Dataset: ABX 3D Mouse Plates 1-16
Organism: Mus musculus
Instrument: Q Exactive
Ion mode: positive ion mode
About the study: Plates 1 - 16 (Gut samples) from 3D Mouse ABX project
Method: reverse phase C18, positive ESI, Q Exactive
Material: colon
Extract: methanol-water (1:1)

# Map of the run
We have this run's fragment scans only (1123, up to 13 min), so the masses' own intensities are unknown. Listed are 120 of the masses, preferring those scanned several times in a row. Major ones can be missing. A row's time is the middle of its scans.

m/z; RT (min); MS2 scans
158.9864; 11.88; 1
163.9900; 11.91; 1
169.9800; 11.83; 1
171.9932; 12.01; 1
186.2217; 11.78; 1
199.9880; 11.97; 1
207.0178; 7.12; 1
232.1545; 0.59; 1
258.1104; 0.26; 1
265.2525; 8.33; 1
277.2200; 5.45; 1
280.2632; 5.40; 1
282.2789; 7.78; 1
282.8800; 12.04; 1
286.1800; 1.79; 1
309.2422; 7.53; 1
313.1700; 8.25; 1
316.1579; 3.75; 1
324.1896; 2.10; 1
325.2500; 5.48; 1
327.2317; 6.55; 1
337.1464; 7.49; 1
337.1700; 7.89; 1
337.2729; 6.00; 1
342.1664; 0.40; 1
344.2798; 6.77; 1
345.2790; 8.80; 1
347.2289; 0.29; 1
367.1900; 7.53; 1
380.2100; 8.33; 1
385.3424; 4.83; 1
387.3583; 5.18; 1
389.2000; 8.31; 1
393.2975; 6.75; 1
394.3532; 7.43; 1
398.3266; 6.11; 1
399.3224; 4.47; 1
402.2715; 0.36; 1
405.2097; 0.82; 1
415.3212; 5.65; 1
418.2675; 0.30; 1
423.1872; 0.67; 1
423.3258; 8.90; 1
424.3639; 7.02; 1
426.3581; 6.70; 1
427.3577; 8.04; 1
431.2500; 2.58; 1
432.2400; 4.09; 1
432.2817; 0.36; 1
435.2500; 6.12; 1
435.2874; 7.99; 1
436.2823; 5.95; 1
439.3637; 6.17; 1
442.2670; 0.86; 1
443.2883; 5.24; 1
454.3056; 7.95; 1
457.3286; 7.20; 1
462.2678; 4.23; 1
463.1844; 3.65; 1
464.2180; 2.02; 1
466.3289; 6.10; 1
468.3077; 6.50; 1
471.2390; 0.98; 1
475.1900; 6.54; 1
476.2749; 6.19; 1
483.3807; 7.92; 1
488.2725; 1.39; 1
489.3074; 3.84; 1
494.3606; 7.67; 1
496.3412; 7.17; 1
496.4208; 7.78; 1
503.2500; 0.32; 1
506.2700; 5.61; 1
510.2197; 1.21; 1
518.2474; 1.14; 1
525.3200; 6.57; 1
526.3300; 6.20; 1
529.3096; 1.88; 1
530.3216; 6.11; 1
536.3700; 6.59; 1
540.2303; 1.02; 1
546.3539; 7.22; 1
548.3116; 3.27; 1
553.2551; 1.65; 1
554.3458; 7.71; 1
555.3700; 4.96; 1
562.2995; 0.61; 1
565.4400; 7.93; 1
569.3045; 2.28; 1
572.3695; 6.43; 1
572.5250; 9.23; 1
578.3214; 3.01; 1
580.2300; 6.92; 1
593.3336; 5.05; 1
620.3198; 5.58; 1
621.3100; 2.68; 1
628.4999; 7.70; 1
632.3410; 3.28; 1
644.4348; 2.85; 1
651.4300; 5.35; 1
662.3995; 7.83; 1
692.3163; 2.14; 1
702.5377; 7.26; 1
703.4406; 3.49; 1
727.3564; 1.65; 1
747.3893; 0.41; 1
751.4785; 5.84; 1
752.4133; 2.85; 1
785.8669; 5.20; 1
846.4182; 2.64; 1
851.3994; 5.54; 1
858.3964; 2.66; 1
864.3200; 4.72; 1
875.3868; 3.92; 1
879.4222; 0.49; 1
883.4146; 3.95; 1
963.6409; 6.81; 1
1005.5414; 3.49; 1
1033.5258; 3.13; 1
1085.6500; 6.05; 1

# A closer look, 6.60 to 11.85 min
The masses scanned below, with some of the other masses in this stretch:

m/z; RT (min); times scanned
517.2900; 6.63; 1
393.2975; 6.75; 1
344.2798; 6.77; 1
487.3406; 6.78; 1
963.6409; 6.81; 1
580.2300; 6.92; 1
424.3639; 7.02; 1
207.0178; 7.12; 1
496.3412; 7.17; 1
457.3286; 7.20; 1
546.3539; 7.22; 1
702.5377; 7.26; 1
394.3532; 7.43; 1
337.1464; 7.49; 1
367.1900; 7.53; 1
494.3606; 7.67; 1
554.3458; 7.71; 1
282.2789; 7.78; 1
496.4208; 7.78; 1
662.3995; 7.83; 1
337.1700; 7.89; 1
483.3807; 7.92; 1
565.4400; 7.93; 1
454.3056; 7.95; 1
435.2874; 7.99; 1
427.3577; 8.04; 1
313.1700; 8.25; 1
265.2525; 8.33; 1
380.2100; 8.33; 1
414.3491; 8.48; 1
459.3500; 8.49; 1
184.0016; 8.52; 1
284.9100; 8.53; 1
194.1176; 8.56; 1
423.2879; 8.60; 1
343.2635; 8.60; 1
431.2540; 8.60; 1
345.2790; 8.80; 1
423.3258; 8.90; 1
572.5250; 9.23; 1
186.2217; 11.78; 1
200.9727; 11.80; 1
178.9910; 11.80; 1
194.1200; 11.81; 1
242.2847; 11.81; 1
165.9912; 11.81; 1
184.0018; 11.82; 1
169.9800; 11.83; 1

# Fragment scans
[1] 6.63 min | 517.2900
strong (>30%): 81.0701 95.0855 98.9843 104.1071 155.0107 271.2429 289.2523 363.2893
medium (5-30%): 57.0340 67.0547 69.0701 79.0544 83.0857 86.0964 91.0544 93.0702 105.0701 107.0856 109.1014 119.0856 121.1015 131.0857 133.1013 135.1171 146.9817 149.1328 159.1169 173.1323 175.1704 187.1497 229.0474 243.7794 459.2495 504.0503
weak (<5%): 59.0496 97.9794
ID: Small ions: 173.1323 C13H17+, 159.1169 C12H15+, 149.1328 C11H17+, 135.1171 C10H15+, 133.1013 C10H13+, 131.0857 C10H11+, 121.1015 C9H13+, 119.0856 C9H11+, 109.1014 C8H13+, 107.0856 C8H11+, 105.0701 C8H9+, 104.1071 C5H14NO+, 95.0855 C7H11+, 93.0702 C7H9+, 91.0544 C7H7+, 86.0964 C5H12N+, 83.0857 C6H11+, 81.0701 C6H9+, 79.0544 C6H7+, 69.0701 C5H9+, 67.0547 C5H7+, 57.0340 C3H5O+. Often a marker: 104.1071 (choline); isomers are possible.

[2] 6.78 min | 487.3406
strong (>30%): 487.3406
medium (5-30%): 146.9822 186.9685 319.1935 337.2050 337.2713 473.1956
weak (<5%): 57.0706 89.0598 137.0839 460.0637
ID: Small ions: 89.0598 C4H9O2+, 57.0706 C4H9+. Often a marker: 89.0598 (polyethylene glycol unit); isomers are possible.

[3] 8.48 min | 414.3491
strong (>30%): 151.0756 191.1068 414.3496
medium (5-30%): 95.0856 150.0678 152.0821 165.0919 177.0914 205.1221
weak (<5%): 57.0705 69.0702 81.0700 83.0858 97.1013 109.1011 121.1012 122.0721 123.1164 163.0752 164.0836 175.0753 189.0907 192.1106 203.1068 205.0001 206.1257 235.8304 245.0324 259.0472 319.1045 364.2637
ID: Small ions: 165.0919 C10H13O2+, 152.0821 C7H10N3O+, 95.0856 C7H11+.

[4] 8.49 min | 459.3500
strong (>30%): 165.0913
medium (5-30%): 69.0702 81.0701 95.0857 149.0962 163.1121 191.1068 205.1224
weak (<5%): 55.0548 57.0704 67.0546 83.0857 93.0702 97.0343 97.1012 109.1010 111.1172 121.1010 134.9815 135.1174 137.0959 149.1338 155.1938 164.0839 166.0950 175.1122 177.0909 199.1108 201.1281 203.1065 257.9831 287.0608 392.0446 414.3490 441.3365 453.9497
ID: Candidate ion formulas, none certain: C26H51O4S+, score 0.62. Top candidate: [M+H]+ of C26H50O4S. Assuming C26H51O4S+: peaks explained: 205.1224 C13H17O2+, 191.1068 C12H15O2+, 177.0909 C11H13O2+, 165.0913 C10H13O2+, 163.1121 C11H15O+, 149.0962 C10H13O+, 95.0857 C7H11+, 81.0701 C6H9+, 69.0702 C5H9+.

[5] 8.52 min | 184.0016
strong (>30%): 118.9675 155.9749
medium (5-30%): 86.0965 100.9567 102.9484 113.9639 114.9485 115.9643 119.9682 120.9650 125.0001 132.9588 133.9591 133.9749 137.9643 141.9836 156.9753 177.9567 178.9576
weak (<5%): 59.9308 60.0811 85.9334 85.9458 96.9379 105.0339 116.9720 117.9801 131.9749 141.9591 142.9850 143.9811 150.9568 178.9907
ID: Reads as inorganic or metal-containing ion.

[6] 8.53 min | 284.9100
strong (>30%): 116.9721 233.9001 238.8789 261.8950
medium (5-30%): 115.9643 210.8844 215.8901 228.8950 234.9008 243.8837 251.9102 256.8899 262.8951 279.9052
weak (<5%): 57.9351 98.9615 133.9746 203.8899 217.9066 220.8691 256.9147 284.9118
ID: Reads as inorganic or metal-containing ion.

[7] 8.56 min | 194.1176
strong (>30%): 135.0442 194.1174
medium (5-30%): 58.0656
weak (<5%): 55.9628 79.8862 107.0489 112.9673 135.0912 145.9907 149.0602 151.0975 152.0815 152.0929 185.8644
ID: Tentatively (4-carboxyphenyl)methyl-trimethylazanium, C[N+](C)(C)Cc1ccc(C(=O)O)cc1 (C11H16NO2, [M]+).
Ranked candidates for C11H16NO2 [M]+:
(4-carboxyphenyl)methyl-trimethylazanium, C[N+](C)(C)Cc1ccc(C(=O)O)cc1 0.57
(3-carboxyphenyl)methyl-trimethylazanium, C[N+](C)(C)Cc1cccc(C(=O)O)c1 0.06
other 0.37
Peaks:
58.0656 C3H8N+
135.0442 C8H7O2+ (C3H9N lost)
194.1174 C11H16NO2+ (precursor)

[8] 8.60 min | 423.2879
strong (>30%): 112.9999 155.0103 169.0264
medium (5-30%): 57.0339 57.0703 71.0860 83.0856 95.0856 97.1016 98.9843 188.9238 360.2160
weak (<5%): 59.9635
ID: Candidate ion formulas, none certain: C21H44O6P+, score 0.46. Small ions: 97.1016 C7H13+, 95.0856 C7H11+, 83.0856 C6H11+, 71.0860 C5H11+, 57.0703 C4H9+, 57.0339 C3H5O+.

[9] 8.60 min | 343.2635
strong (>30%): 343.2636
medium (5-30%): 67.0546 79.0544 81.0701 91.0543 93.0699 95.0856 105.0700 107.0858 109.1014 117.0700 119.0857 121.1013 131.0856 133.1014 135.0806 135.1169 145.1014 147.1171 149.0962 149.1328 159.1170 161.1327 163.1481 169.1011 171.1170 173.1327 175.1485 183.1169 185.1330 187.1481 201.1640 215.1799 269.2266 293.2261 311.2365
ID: A weak lead: FA 22:6 methyl ester, C23H34O2, [M+H]+.
Peaks:
67.0546 C5H7+
79.0544 C6H7+
81.0701 C6H9+
91.0543 C7H7+
93.0699 C7H9+
95.0856 C7H11+
105.0700 C8H9+
107.0858 C8H11+
109.1014 C8H13+
117.0700 C9H9+
119.0857 C9H11+
121.1013 C9H13+
131.0856 C10H11+
133.1014 C10H13+
135.0806 C9H11O+
135.1169 C10H15+
145.1014 C11H13+
147.1171 C11H15+
149.0962 C10H13O+
149.1328 C11H17+
159.1170 C12H15+
161.1327 C12H17+
163.1481 C12H19+
169.1011 C13H13+
171.1170 C13H15+
173.1327 C13H17+
175.1485 C13H19+
183.1169 C14H15+
185.1330 C14H17+
187.1481 C14H19+
201.1640 C15H21+
215.1799 C16H23+
269.2266 C20H29+ (C3H6O2 lost)
293.2261 C22H29+
311.2365 C22H31O+ (CH4O lost)
343.2636 C23H35O2+ (precursor)

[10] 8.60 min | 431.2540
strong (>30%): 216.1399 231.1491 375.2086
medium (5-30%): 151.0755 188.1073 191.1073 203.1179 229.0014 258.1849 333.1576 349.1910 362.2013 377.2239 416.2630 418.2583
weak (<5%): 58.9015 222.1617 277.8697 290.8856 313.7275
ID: Best ion formula, uncertain: C20H41NaO6P+. This scan alone may not settle the call.

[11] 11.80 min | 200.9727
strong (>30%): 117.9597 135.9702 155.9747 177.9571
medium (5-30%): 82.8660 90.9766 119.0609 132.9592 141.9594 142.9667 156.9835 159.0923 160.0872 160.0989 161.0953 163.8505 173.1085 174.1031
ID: Reads as inorganic or metal-containing ion.

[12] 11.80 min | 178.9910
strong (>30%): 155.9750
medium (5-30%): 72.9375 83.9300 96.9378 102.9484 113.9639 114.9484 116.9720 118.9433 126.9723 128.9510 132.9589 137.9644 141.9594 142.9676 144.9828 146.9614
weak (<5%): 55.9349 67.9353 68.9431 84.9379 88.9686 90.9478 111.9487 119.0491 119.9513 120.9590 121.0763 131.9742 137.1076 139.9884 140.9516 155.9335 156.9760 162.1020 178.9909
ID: Reads as inorganic or metal-containing ion.

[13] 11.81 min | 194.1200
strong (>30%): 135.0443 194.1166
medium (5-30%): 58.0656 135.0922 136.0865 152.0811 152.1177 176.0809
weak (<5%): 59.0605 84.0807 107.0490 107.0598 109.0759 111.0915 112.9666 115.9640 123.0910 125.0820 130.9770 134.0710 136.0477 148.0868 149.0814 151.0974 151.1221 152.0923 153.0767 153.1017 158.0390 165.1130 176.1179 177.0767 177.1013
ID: Small ions: 58.0656 C3H8N+.

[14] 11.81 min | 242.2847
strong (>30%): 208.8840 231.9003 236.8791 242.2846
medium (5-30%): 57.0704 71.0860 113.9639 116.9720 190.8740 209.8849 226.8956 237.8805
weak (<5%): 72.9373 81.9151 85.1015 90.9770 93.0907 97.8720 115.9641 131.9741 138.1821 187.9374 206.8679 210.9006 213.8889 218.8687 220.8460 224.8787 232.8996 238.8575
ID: Best ion formula, uncertain: C16H36N+.

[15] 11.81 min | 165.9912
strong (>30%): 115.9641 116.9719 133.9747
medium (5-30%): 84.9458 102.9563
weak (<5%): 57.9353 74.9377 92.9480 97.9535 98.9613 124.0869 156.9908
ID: Reads as inorganic or metal-containing ion.

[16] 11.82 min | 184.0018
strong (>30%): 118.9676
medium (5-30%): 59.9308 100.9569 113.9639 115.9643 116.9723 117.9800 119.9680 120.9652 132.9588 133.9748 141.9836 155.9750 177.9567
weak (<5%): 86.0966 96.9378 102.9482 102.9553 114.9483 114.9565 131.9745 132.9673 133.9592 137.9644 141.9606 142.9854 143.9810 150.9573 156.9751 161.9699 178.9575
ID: Reads as inorganic or metal-containing ion.

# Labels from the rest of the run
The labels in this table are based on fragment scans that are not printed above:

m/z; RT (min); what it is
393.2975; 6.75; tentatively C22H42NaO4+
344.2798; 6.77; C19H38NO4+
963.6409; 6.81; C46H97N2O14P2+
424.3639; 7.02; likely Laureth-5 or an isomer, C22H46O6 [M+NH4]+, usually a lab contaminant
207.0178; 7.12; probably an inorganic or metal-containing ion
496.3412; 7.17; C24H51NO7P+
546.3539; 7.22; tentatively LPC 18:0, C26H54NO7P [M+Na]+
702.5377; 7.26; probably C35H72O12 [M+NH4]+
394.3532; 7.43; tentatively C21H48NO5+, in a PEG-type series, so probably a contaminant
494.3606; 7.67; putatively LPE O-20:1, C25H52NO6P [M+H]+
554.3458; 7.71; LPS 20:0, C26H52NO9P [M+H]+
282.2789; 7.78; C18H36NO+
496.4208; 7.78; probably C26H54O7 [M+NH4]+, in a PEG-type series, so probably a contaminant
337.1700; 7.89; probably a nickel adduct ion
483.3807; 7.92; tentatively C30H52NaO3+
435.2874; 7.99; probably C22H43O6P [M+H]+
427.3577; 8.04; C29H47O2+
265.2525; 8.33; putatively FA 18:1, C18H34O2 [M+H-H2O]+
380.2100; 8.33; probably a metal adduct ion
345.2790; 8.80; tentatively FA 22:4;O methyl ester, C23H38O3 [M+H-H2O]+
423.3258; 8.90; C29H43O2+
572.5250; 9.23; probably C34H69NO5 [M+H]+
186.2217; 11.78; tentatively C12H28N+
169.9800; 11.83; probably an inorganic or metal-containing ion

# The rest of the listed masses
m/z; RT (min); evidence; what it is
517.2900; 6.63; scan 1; no label
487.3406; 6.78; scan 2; no label
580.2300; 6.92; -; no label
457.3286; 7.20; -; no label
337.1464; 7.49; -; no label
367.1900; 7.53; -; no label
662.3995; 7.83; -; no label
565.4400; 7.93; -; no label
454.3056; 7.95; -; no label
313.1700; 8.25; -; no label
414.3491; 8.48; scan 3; no label
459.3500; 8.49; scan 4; no label
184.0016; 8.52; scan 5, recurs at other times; probably an inorganic or metal-containing ion (perhaps background, or a peak's tail)
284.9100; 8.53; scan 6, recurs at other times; probably an inorganic or metal-containing ion (perhaps background, or a peak's tail)
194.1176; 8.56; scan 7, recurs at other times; tentatively (4-carboxyphenyl)methyl-trimethylazanium, C11H16NO2 [M]+, usually a lab contaminant (perhaps background, or a peak's tail)
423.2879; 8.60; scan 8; no label
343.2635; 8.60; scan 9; tentatively FA 22:6 methyl ester, C23H34O2 [M+H]+
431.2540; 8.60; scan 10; tentatively C20H41NaO6P+
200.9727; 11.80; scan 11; probably an inorganic or metal-containing ion
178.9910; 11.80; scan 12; probably an inorganic or metal-containing ion
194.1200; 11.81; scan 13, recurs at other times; no label (perhaps background, or a peak's tail)
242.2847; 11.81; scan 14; tentatively C16H36N+
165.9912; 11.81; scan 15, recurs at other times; probably an inorganic or metal-containing ion (perhaps background, or a peak's tail)
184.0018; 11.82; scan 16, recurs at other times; probably an inorganic or metal-containing ion (perhaps background, or a peak's tail)